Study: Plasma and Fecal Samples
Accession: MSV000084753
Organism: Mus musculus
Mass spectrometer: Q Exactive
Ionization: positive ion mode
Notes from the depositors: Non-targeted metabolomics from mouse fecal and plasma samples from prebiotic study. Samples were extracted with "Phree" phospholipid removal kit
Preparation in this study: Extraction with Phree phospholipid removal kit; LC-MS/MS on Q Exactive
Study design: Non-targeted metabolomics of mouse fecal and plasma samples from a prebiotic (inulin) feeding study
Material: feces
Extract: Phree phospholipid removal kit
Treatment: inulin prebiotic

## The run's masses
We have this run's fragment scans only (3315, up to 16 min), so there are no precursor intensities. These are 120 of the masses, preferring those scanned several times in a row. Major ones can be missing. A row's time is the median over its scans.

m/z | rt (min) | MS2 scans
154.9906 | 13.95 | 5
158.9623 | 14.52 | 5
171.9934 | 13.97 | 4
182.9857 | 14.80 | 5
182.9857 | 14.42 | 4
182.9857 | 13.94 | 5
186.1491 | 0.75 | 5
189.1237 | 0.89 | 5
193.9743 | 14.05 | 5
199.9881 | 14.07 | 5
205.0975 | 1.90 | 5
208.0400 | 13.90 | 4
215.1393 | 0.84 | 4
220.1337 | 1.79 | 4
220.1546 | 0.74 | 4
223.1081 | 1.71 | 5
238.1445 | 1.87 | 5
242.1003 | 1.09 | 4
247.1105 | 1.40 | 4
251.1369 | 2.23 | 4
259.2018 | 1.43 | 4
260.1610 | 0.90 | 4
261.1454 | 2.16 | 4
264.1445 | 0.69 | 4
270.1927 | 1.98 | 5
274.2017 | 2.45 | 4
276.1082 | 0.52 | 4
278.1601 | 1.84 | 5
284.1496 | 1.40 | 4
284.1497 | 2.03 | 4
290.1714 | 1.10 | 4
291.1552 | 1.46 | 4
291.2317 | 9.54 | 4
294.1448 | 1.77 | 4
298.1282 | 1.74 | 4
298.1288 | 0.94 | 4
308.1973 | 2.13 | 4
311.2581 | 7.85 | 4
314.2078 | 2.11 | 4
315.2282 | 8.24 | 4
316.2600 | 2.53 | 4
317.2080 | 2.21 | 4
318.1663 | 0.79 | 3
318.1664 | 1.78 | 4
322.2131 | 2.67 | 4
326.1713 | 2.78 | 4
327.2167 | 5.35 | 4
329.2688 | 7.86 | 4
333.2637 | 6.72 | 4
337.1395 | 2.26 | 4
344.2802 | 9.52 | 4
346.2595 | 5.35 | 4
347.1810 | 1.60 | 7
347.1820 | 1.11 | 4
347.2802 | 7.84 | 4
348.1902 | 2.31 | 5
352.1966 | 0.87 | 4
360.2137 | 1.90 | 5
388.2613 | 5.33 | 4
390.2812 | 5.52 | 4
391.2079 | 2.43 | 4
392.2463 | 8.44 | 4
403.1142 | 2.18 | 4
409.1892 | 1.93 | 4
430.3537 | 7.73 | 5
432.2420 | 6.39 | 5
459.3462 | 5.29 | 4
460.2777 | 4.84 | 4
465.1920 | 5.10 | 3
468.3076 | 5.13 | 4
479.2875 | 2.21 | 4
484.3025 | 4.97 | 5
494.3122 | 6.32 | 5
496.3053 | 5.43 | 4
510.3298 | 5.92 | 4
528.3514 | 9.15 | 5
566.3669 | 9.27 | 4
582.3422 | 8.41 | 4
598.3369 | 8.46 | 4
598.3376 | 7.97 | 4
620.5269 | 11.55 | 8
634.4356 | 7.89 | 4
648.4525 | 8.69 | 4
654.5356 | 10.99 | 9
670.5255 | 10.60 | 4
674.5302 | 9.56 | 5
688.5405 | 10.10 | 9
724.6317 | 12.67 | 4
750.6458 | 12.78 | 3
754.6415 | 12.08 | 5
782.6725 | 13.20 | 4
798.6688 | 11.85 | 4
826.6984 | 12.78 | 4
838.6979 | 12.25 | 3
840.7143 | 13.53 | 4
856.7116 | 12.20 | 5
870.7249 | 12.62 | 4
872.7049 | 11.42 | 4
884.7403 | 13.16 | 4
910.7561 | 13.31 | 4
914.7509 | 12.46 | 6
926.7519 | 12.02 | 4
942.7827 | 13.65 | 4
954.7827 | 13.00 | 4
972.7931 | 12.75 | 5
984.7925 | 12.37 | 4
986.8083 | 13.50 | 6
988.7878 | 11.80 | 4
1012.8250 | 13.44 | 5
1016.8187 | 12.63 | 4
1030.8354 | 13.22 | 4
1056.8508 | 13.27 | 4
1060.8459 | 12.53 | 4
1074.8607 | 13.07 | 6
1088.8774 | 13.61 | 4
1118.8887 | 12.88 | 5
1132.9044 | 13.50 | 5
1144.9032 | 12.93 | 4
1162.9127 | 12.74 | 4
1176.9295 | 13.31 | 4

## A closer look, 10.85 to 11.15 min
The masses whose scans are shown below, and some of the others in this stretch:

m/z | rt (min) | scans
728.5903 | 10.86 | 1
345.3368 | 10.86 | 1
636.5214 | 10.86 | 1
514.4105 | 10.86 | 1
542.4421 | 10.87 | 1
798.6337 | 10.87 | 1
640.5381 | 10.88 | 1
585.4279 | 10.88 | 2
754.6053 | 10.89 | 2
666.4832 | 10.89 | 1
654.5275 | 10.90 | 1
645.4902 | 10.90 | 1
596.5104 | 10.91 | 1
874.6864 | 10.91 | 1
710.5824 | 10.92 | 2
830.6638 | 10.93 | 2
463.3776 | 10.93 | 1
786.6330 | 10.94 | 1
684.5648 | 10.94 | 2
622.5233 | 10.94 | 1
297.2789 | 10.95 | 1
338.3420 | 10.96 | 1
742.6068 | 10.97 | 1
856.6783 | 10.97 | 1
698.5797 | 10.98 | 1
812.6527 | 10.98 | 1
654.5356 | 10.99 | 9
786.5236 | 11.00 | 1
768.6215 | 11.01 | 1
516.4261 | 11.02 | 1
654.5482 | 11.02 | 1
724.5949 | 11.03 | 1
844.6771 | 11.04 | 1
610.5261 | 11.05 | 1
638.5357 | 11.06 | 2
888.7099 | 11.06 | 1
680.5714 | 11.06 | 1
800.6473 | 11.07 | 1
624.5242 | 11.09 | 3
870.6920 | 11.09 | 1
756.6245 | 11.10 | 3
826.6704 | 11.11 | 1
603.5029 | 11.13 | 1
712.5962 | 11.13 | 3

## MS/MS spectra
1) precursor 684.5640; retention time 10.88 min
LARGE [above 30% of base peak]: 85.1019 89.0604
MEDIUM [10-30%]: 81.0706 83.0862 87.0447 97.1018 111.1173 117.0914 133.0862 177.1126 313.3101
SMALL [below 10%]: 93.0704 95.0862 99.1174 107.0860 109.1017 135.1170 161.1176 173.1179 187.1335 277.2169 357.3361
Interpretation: [M+NH4]+ of C36H74O10; a weak lead is CCCCCCCCCCCCCCCCCCOCCOCCOCCOCCOCCOCCOCCOCCOCCO or something close to it. Confidence 0.52. Class: Organooxygen compounds.
Peak assignments:
- 357.3361 C22H45O3+
- 313.3101 C20H41O2+
- 277.2169 C18H29O2+
- 187.1335 C10H19O3+
- 173.1179 C9H17O3+
- 161.1176 C8H17O3+
- 135.1170 C10H15+
- 117.0914 C6H13O2+
- 111.1173 C8H15+
- 109.1017 C8H13+
- 107.0860 C8H11+
- 99.1174 C7H15+
- 97.1018 C7H13+
- 95.0862 C7H11+
- 93.0704 C7H9+
- 87.0447 C4H7O2+
- 85.1019 C6H13+
- 83.0862 C6H11+
- 81.0706 C6H9+

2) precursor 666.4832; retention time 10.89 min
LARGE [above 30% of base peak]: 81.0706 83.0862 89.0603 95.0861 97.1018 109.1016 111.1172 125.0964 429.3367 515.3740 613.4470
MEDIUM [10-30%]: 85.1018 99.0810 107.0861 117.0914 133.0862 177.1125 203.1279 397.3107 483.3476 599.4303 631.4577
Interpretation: Small ions: 133.0862 C6H13O3+, 125.0964 C8H13O+, 117.0914 C6H13O2+, 111.1172 C8H15+, 109.1016 C8H13+, 107.0861 C8H11+, 99.0810 C6H11O+, 97.1018 C7H13+, 95.0861 C7H11+, 89.0603 C4H9O2+, 85.1018 C6H13+, 83.0862 C6H11+, 81.0706 C6H9+. Formula: undetermined. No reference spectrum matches.

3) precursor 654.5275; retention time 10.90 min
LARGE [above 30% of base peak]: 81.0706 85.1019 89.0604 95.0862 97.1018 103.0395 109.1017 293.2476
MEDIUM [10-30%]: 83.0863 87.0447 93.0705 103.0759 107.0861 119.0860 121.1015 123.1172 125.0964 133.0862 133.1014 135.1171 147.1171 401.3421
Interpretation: Ion formula probably C38H72NO7+. A better scan would help confirm this. Confidence 0.65.
Peak assignments:
- 293.2476 C19H33O2+
- 147.1171 C11H15+
- 135.1171 C10H15+
- 133.1014 C10H13+
- 125.0964 C8H13O+
- 123.1172 C9H15+
- 121.1015 C9H13+
- 119.0860 C9H11+
- 109.1017 C8H13+
- 107.0861 C8H11+
- 103.0759 C5H11O2+
- 103.0395 C4H7O3+
- 97.1018 C7H13+
- 95.0862 C7H11+
- 93.0705 C7H9+
- 87.0447 C4H7O2+
- 85.1019 C6H13+
- 83.0863 C6H11+
- 81.0706 C6H9+

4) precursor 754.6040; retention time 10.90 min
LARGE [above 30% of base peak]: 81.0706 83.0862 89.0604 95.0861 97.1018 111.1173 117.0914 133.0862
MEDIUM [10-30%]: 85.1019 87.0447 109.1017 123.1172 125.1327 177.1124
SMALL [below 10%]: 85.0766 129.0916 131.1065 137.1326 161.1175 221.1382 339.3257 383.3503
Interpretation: Ion C40H84NO11+, likely [M+NH4]+ of C40H80O11; structure open. Confidence 0.73.
Peak assignments:
- 339.3257 C22H43O2+
- 161.1175 C8H17O3+
- 137.1326 C10H17+
- 131.1065 C7H15O2+
- 129.0916 C7H13O2+
- 125.1327 C9H17+
- 123.1172 C9H15+
- 117.0914 C6H13O2+
- 111.1173 C8H15+
- 109.1017 C8H13+
- 97.1018 C7H13+
- 95.0861 C7H11+
- 87.0447 C4H7O2+
- 85.1019 C6H13+
- 83.0862 C6H11+
- 81.0706 C6H9+
Possible structures for C40H80O11 [M+NH4]+ (probability):
- CCCCCCCCC=CCCCCCCCCOCCOCCOCCOCCOCCOCCOCCOCCOCCOCCOCC (in silico) (8%)
- CC(=CCOCCOCCOCCOCCOCCOCCOCCOCCOCCOCCO)CCCC(C)CCCC(C)CCCC(C)C (in silico) (4%)
- other (88%)

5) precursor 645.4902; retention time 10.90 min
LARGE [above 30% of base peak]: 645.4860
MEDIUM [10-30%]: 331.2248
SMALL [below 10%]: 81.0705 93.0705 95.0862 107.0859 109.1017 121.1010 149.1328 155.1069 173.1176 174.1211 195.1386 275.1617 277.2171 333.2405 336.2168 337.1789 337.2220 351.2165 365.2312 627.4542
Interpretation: Small ions: 173.1176 C9H17O3+, 155.1069 C9H15O2+, 149.1328 C11H17+, 121.1010 C9H13+, 109.1017 C8H13+, 107.0859 C8H11+, 95.0862 C7H11+, 93.0705 C7H9+, 81.0705 C6H9+. Formula: undetermined. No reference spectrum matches.

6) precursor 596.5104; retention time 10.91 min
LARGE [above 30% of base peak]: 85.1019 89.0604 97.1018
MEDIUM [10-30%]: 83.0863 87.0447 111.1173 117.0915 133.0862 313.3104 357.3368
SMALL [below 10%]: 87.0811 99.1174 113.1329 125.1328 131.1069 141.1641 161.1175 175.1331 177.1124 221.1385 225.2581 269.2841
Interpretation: Ion C32H70NO8+, likely [M+NH4]+ of C32H66O8; structure open. Confidence 0.76. Class: Organooxygen compounds.
Peak assignments:
- 313.3104 C20H41O2+
- 269.2841 C18H37O+
- 175.1331 C9H19O3+
- 131.1069 C7H15O2+
- 125.1328 C9H17+
- 117.0915 C6H13O2+
- 113.1329 C8H17+
- 111.1173 C8H15+
- 99.1174 C7H15+
- 97.1018 C7H13+
- 87.0811 C5H11O+
- 87.0447 C4H7O2+
- 85.1019 C6H13+
- 83.0863 C6H11+
Possible structures for C32H66O8 [M+NH4]+ (probability):
- CCCCCCCCCCCCCCOCC(C)OCC(C)OCC(C)OCC(C)OCCOCCOCCO (26%)
- other (74%)

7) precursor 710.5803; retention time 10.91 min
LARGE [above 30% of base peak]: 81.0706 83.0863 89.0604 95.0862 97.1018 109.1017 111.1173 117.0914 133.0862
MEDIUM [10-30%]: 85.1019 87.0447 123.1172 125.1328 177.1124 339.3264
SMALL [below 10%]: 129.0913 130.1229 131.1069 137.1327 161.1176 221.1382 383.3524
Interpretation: Ion C38H80NO10+, likely [M+NH4]+ of C38H76O10; structure open. Confidence 0.77.
Peak assignments:
- 383.3524 C24H47O3+
- 339.3264 C22H43O2+
- 161.1176 C8H17O3+
- 137.1327 C10H17+
- 131.1069 C7H15O2+
- 129.0913 C7H13O2+
- 125.1328 C9H17+
- 123.1172 C9H15+
- 117.0914 C6H13O2+
- 111.1173 C8H15+
- 109.1017 C8H13+
- 97.1018 C7H13+
- 95.0862 C7H11+
- 87.0447 C4H7O2+
- 85.1019 C6H13+
- 83.0863 C6H11+
- 81.0706 C6H9+
Possible structures for C38H76O10 [M+NH4]+ (probability):
- CCCCCCCCC=CCCCCCCCCOCCOCCOCCOCCOCCOCCOCCOCCOCCOCC (23%)
- other (77%)

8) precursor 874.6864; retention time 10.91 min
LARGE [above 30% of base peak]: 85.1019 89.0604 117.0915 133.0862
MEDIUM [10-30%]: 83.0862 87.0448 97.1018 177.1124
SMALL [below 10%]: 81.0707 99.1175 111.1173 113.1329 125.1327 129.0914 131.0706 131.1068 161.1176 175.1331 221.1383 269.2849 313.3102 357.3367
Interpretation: Ion C45H96NO14+, likely [M+NH4]+ of C45H92O14; structure open. Confidence 0.71.
Peak assignments:
- 357.3367 C22H45O3+
- 313.3102 C20H41O2+
- 221.1383 C10H21O5+
- 177.1124 C8H17O4+
- 161.1176 C8H17O3+
- 133.0862 C6H13O3+
- 131.1068 C7H15O2+
- 129.0914 C7H13O2+
- 117.0915 C6H13O2+
- 111.1173 C8H15+
- 99.1175 C7H15+
- 97.1018 C7H13+
- 89.0604 C4H9O2+
- 87.0448 C4H7O2+
- 85.1019 C6H13+
- 83.0862 C6H11+

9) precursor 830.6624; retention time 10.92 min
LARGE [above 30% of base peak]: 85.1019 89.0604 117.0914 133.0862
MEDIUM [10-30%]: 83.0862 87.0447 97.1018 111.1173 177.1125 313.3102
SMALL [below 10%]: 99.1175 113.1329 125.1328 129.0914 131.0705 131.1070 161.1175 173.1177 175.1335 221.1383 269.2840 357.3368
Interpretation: Small ions: 161.1175 C8H17O3+, 133.0862 C6H13O3+, 117.0914 C6H13O2+, 111.1173 C8H15+, 99.1175 C7H15+, 97.1018 C7H13+, 89.0604 C4H9O2+, 87.0447 C4H7O2+, 85.1019 C6H13+, 83.0862 C6H11+. Formula: undetermined. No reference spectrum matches.

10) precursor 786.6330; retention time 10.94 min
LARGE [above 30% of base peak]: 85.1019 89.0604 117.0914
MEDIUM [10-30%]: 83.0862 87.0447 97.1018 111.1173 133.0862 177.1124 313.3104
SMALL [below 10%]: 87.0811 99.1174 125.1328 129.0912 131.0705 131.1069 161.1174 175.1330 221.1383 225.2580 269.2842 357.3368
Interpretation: [M+NH4]+ of C41H84O12; a weak lead is CCCCCCCCCCCCCCOCC(C)OCC(C)OCC(C)OCC(C)OCC(C)OCCOCCOCCOCCOCCOCCO or something close to it. Confidence 0.51. Class: Organooxygen compounds.
Peak assignments:
- 357.3368 C22H45O3+
- 313.3104 C20H41O2+
- 161.1174 C8H17O3+
- 131.1069 C7H15O2+
- 125.1328 C9H17+
- 117.0914 C6H13O2+
- 111.1173 C8H15+
- 99.1174 C7H15+
- 97.1018 C7H13+
- 87.0447 C4H7O2+
- 85.1019 C6H13+
- 83.0862 C6H11+
Possible structures for C41H84O12 [M+NH4]+ (probability):
- CCCCCCCCCCCCCCOCC(C)OCC(C)OCC(C)OCC(C)OCC(C)OCCOCCOCCOCCOCCOCCO (12%)
- other (88%)

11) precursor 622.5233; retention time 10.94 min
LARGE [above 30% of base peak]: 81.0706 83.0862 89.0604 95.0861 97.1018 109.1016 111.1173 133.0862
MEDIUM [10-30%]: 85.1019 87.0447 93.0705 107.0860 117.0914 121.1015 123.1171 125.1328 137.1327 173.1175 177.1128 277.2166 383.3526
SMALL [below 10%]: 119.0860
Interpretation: Ion C34H72NO8+, likely [M+NH4]+ of C34H68O8; structure open. Confidence 0.88.
Peak assignments:
- 277.2166 C18H29O2+
- 173.1175 C9H17O3+
- 137.1327 C10H17+
- 125.1328 C9H17+
- 123.1171 C9H15+
- 121.1015 C9H13+
- 119.0860 C9H11+
- 117.0914 C6H13O2+
- 111.1173 C8H15+
- 109.1016 C8H13+
- 107.0860 C8H11+
- 97.1018 C7H13+
- 95.0861 C7H11+
- 93.0705 C7H9+
- 87.0447 C4H7O2+
- 85.1019 C6H13+
- 83.0862 C6H11+
- 81.0706 C6H9+

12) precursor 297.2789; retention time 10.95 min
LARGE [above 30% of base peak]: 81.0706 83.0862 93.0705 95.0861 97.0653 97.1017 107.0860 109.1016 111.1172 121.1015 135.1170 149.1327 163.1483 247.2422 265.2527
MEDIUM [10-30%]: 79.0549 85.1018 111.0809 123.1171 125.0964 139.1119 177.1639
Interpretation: Ion C19H37O2+, likely [M+H]+ of C19H36O2; structure open. Confidence 0.84.
Peak assignments:
- 265.2527 C18H33O+ (loss of CH4O)
- 247.2422 C18H31+
- 163.1483 C12H19+
- 149.1327 C11H17+
- 139.1119 C9H15O+
- 135.1170 C10H15+
- 125.0964 C8H13O+
- 123.1171 C9H15+
- 121.1015 C9H13+
- 111.1172 C8H15+
- 111.0809 C7H11O+
- 109.1016 C8H13+
- 107.0860 C8H11+
- 97.1017 C7H13+
- 97.0653 C6H9O+
- 95.0861 C7H11+
- 93.0705 C7H9+
- 85.1018 C6H13+
- 83.0862 C6H11+
- 81.0706 C6H9+
- 79.0549 C6H7+

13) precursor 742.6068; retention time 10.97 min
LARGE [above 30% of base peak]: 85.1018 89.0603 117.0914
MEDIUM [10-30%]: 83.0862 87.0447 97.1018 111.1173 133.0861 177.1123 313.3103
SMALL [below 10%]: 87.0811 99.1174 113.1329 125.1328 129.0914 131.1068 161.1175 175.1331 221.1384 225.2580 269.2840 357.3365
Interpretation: Ion C39H84NO11+, likely [M+NH4]+ of C39H80O11; structure open. Confidence 0.85.
Peak assignments:
- 357.3365 C22H45O3+
- 313.3103 C20H41O2+
- 269.2840 C18H37O+
- 161.1175 C8H17O3+
- 131.1068 C7H15O2+
- 125.1328 C9H17+
- 117.0914 C6H13O2+
- 111.1173 C8H15+
- 99.1174 C7H15+
- 97.1018 C7H13+
- 87.0447 C4H7O2+
- 85.1018 C6H13+
- 83.0862 C6H11+

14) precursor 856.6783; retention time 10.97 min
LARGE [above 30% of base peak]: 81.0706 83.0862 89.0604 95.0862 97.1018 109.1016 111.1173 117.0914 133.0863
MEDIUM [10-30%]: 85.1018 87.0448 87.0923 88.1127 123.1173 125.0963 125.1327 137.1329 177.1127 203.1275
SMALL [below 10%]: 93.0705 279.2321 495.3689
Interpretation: Small ions: 137.1329 C10H17+, 133.0863 C6H13O3+, 125.1327 C9H17+, 125.0963 C8H13O+, 123.1173 C9H15+, 117.0914 C6H13O2+, 111.1173 C8H15+, 109.1016 C8H13+, 97.1018 C7H13+, 95.0862 C7H11+, 93.0705 C7H9+, 89.0604 C4H9O2+, 88.1127 C5H14N+, 87.0923 C4H11N2+, 87.0448 C4H7O2+, 85.1018 C6H13+, 83.0862 C6H11+, 81.0706 C6H9+. Formula: undetermined. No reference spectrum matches.

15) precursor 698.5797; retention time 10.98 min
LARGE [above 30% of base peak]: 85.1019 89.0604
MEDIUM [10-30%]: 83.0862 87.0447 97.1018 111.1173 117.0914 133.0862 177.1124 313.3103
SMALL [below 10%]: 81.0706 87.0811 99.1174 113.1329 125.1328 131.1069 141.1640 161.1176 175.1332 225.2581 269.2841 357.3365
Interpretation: Ion C37H80NO10+, likely [M+NH4]+ of C37H76O10; structure open. Confidence 0.79. Class: Organooxygen compounds.
Peak assignments:
- 357.3365 C22H45O3+
- 313.3103 C20H41O2+
- 161.1176 C8H17O3+
- 131.1069 C7H15O2+
- 125.1328 C9H17+
- 117.0914 C6H13O2+
- 111.1173 C8H15+
- 99.1174 C7H15+
- 97.1018 C7H13+
- 87.0447 C4H7O2+
- 85.1019 C6H13+
- 83.0862 C6H11+
Possible structures for C37H76O10 [M+NH4]+ (probability):
- CCCCCCCCCCCCCCOCC(C)OCC(C)OCC(C)OCC(C)OCC(C)OCCOCCOCCOCCO (10%)
- other (90%)

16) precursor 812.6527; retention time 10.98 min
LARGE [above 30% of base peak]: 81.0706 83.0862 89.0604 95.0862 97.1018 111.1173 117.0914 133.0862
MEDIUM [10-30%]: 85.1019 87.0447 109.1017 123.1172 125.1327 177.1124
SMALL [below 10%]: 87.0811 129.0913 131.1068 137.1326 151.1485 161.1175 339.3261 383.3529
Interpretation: Small ions: 161.1175 C8H17O3+, 137.1326 C10H17+, 133.0862 C6H13O3+, 131.1068 C7H15O2+, 129.0913 C7H13O2+, 125.1327 C9H17+, 123.1172 C9H15+, 117.0914 C6H13O2+, 111.1173 C8H15+, 109.1017 C8H13+, 97.1018 C7H13+, 95.0862 C7H11+, 89.0604 C4H9O2+, 87.0447 C4H7O2+, 85.1019 C6H13+, 83.0862 C6H11+, 81.0706 C6H9+. Formula: undetermined. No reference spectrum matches.

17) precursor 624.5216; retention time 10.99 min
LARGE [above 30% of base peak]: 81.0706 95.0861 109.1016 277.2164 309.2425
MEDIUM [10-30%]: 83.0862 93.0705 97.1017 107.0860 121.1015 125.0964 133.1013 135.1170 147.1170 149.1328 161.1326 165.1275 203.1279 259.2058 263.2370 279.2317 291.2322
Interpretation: Ion C37H70NO6+, likely [M+NH4]+ of C37H66O6; structure open. Confidence 0.74.
Peak assignments:
- 309.2425 C19H33O3+
- 291.2322 C19H31O2+
- 279.2317 C18H31O2+
- 277.2164 C18H29O2+
- 263.2370 C18H31O+
- 259.2058 C18H27O+
- 203.1279 C10H19O4+
- 165.1275 C11H17O+
- 161.1326 C12H17+
- 149.1328 C11H17+
- 147.1170 C11H15+
- 135.1170 C10H15+
- 133.1013 C10H13+
- 125.0964 C8H13O+
- 121.1015 C9H13+
- 109.1016 C8H13+
- 107.0860 C8H11+
- 97.1017 C7H13+
- 95.0861 C7H11+
- 93.0705 C7H9+
- 83.0862 C6H11+
- 81.0706 C6H9+

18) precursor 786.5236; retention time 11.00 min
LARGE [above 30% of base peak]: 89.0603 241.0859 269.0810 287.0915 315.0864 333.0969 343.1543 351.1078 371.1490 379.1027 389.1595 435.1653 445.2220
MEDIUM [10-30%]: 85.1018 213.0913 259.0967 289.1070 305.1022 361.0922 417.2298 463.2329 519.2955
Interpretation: Small ions: 89.0603 C4H9O2+, 85.1018 C6H13+. Formula: undetermined. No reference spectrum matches.

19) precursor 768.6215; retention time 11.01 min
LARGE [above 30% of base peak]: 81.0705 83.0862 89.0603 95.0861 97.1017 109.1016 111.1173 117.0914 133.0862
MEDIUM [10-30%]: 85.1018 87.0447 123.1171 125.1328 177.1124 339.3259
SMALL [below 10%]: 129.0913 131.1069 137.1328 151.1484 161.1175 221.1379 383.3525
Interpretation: Ion formula probably C41H86NO11+. Confidence 0.56.
Peak assignments:
- 383.3525 C24H47O3+
- 339.3259 C22H43O2+
- 161.1175 C8H17O3+
- 151.1484 C11H19+
- 137.1328 C10H17+
- 131.1069 C7H15O2+
- 129.0913 C7H13O2+
- 125.1328 C9H17+
- 123.1171 C9H15+
- 117.0914 C6H13O2+
- 111.1173 C8H15+
- 109.1016 C8H13+
- 97.1017 C7H13+
- 95.0861 C7H11+
- 87.0447 C4H7O2+
- 85.1018 C6H13+
- 83.0862 C6H11+
- 81.0705 C6H9+
Possible structures for C41H82O11 [M+NH4]+ (probability):
- CCCCCCCCC=CCCCCCCCCOCCOCCOCCOCCOCCOCCOCCOCCOCCOCCOC(C)C (in silico) (9%)
- C=CCOCCOCCOCCOCCOCCOCCOCCOCCOCCOCCOCCCCCCCCCCCCCCCCCC (5%)
- other (86%)

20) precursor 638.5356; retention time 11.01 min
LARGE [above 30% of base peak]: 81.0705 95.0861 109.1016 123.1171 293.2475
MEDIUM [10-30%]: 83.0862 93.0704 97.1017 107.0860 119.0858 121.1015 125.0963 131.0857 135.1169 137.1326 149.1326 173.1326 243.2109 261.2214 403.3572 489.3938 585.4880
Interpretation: Ion C38H72NO6+, likely [M+NH4]+ of C38H68O6; structure open. Confidence 0.79.
Peak assignments:
- 585.4880 C38H65O4+ (loss of 2 H2O + NH3)
- 403.3572 C27H47O2+
- 293.2475 C19H33O2+
- 261.2214 C18H29O+
- 243.2109 C18H27+
- 173.1326 C13H17+
- 149.1326 C11H17+
- 137.1326 C10H17+
- 135.1169 C10H15+
- 131.0857 C10H11+
- 125.0963 C8H13O+
- 123.1171 C9H15+
- 121.1015 C9H13+
- 119.0858 C9H11+
- 109.1016 C8H13+
- 107.0860 C8H11+
- 97.1017 C7H13+
- 95.0861 C7H11+
- 93.0704 C7H9+
- 83.0862 C6H11+
- 81.0705 C6H9+

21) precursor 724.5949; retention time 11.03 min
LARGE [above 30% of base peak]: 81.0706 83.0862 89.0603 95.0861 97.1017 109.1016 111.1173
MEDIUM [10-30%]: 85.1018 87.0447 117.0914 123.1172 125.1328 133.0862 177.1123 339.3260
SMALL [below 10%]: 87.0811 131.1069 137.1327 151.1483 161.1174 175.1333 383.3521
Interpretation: Ion formula probably C39H82NO10+. Confidence 0.56.
Peak assignments:
- 383.3521 C24H47O3+
- 339.3260 C22H43O2+
- 175.1333 C9H19O3+
- 161.1174 C8H17O3+
- 151.1483 C11H19+
- 137.1327 C10H17+
- 131.1069 C7H15O2+
- 125.1328 C9H17+
- 123.1172 C9H15+
- 117.0914 C6H13O2+
- 111.1173 C8H15+
- 109.1016 C8H13+
- 97.1017 C7H13+
- 95.0861 C7H11+
- 87.0811 C5H11O+
- 87.0447 C4H7O2+
- 85.1018 C6H13+
- 83.0862 C6H11+
- 81.0706 C6H9+
Possible structures for C39H78O10 [M+NH4]+ (probability):
- CCCCCCCCC=CCCCCCCCCOCCOCCOCCOCCOCCOCCOCCOCCOCCOC(C)C (in silico) (7%)
- C=CCOCCOCCOCCOCCOCCOCCOCCOCCOCCOCCCCCCCCCCCCCCCCCC (6%)
- other (87%)

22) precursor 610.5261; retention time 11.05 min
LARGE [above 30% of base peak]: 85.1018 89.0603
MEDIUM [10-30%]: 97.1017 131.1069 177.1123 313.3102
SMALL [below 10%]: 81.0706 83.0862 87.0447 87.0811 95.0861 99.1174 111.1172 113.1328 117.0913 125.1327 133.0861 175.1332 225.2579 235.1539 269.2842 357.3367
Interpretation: Ion C33H72NO8+, likely [M+NH4]+ of C33H68O8; structure open. Confidence 0.86. Class: Organooxygen compounds.
Peak assignments:
- 313.3102 C20H41O2+
- 131.1069 C7H15O2+
- 117.0913 C6H13O2+
- 111.1172 C8H15+
- 99.1174 C7H15+
- 97.1017 C7H13+
- 87.0447 C4H7O2+
- 85.1018 C6H13+
- 83.0862 C6H11+

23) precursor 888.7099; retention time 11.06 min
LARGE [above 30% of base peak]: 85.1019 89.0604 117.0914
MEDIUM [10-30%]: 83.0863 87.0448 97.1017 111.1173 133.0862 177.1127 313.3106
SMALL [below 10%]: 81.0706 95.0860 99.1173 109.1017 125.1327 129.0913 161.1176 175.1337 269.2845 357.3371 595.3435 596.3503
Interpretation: Small ions: 161.1176 C8H17O3+, 133.0862 C6H13O3+, 117.0914 C6H13O2+, 111.1173 C8H15+, 99.1173 C7H15+, 97.1017 C7H13+, 89.0604 C4H9O2+, 87.0448 C4H7O2+, 85.1019 C6H13+, 83.0863 C6H11+, 81.0706 C6H9+. Formula: undetermined. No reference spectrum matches.

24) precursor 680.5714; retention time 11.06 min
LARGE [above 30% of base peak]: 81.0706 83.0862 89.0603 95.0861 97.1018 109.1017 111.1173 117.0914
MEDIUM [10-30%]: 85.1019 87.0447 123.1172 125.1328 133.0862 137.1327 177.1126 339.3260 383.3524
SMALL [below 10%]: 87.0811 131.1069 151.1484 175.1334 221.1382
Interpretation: Small ions: 151.1484 C11H19+, 137.1327 C10H17+, 133.0862 C6H13O3+, 131.1069 C7H15O2+, 125.1328 C9H17+, 123.1172 C9H15+, 117.0914 C6H13O2+, 111.1173 C8H15+, 109.1017 C8H13+, 97.1018 C7H13+, 95.0861 C7H11+, 89.0603 C4H9O2+, 87.0811 C5H11O+, 87.0447 C4H7O2+, 85.1019 C6H13+, 83.0862 C6H11+, 81.0706 C6H9+. Formula: undetermined. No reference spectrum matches.

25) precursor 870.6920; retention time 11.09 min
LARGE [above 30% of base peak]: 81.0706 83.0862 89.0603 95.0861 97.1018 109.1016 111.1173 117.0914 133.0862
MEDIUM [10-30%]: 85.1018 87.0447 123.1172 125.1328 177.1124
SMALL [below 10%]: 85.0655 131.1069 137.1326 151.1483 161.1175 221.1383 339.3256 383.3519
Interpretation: Ion formula probably C46H96NO13+. Confidence 0.54.
Peak assignments:
- 383.3519 C24H47O3+
- 339.3256 C22H43O2+
- 161.1175 C8H17O3+
- 151.1483 C11H19+
- 137.1326 C10H17+
- 131.1069 C7H15O2+
- 125.1328 C9H17+
- 123.1172 C9H15+
- 117.0914 C6H13O2+
- 111.1173 C8H15+
- 109.1016 C8H13+
- 97.1018 C7H13+
- 95.0861 C7H11+
- 87.0447 C4H7O2+
- 85.1018 C6H13+
- 85.0655 C5H9O+
- 83.0862 C6H11+
- 81.0706 C6H9+

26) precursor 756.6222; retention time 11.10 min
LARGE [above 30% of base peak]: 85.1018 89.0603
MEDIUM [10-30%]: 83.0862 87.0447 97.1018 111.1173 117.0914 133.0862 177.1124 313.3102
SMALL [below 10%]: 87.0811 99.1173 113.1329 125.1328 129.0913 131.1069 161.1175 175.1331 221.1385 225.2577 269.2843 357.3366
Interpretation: Ion C40H86NO11+, likely [M+NH4]+ of C40H82O11; structure open. Confidence 0.79.
Peak assignments:
- 357.3366 C22H45O3+
- 313.3102 C20H41O2+
- 269.2843 C18H37O+
- 175.1331 C9H19O3+
- 161.1175 C8H17O3+
- 131.1069 C7H15O2+
- 125.1328 C9H17+
- 117.0914 C6H13O2+
- 111.1173 C8H15+
- 99.1173 C7H15+
- 97.1018 C7H13+
- 87.0447 C4H7O2+
- 85.1018 C6H13+
- 83.0862 C6H11+
Possible structures for C40H82O11 [M+NH4]+ (probability):
- CCCCCCCCCCCCCCOCCOCCOCCOCCOCCOCCOCCOCCOCCOCCOCCCCCC (in silico) (5%)
- CCCCCCCCCCCCCCOCC(C)OCC(C)OCC(C)OCC(C)OCC(C)OCC(C)OCCOCCOCCOCCO (5%)
- other (90%)

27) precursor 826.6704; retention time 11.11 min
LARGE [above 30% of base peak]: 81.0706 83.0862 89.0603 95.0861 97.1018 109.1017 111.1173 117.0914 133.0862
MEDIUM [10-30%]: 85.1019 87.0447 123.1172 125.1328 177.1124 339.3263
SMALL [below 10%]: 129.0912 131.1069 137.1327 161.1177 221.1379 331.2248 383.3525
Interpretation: Small ions: 161.1177 C8H17O3+, 137.1327 C10H17+, 133.0862 C6H13O3+, 131.1069 C7H15O2+, 129.0912 C7H13O2+, 125.1328 C9H17+, 123.1172 C9H15+, 117.0914 C6H13O2+, 111.1173 C8H15+, 109.1017 C8H13+, 97.1018 C7H13+, 95.0861 C7H11+, 89.0603 C4H9O2+, 87.0447 C4H7O2+, 85.1019 C6H13+, 83.0862 C6H11+, 81.0706 C6H9+. Formula: undetermined. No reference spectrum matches.

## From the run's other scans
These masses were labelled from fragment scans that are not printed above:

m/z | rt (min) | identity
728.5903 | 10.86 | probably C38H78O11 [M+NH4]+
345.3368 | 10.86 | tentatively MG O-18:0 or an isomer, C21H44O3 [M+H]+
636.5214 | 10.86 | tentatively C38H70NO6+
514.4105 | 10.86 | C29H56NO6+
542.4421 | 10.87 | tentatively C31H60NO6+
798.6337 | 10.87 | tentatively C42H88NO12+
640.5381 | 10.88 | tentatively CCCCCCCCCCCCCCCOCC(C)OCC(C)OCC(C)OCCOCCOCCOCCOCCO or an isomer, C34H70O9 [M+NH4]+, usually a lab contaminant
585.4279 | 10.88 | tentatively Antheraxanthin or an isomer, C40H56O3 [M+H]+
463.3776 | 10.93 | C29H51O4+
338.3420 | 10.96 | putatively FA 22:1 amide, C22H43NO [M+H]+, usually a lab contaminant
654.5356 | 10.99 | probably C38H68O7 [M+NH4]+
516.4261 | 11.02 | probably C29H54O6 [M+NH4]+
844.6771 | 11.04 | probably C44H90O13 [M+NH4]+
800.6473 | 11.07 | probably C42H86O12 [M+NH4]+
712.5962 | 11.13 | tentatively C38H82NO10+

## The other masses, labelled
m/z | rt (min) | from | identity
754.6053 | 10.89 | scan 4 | probably C40H80O11 [M+NH4]+
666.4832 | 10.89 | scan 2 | no label
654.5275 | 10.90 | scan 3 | tentatively C38H72NO7+
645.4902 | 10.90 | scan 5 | no label
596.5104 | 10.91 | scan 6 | probably C32H66O8 [M+NH4]+
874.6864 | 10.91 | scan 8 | probably C45H92O14 [M+NH4]+
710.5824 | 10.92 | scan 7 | probably C38H76O10 [M+NH4]+
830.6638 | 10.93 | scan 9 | no label
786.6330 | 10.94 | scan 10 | tentatively CCCCCCCCCCCCCCOCC(C)OCC(C)OCC(C)OCC(C)OCC(C)OCCOCCOCCOCCOCCOCCO or an isomer, C41H84O12 [M+NH4]+, usually a lab contaminant
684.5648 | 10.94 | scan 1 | tentatively CCCCCCCCCCCCCCCCCCOCCOCCOCCOCCOCCOCCOCCOCCOCCO or an isomer, C36H74O10 [M+NH4]+, usually a lab contaminant
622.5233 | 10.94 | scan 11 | probably C34H68O8 [M+NH4]+
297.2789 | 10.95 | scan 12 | probably C19H36O2 [M+H]+
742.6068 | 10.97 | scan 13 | probably C39H80O11 [M+NH4]+
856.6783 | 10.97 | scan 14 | no label
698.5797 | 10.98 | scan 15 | probably C37H76O10 [M+NH4]+
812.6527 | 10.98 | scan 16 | no label
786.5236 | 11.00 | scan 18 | no label
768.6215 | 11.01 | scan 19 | tentatively C41H86NO11+
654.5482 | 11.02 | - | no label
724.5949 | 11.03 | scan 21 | tentatively C39H82NO10+
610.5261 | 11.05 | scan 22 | probably C33H68O8 [M+NH4]+
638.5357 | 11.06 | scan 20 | probably C38H68O6 [M+NH4]+
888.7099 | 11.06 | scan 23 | no label
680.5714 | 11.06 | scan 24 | no label
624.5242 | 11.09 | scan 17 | probably C37H66O6 [M+NH4]+
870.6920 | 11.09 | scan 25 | tentatively C46H96NO13+
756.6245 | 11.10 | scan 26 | probably C40H82O11 [M+NH4]+
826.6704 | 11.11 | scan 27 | no label
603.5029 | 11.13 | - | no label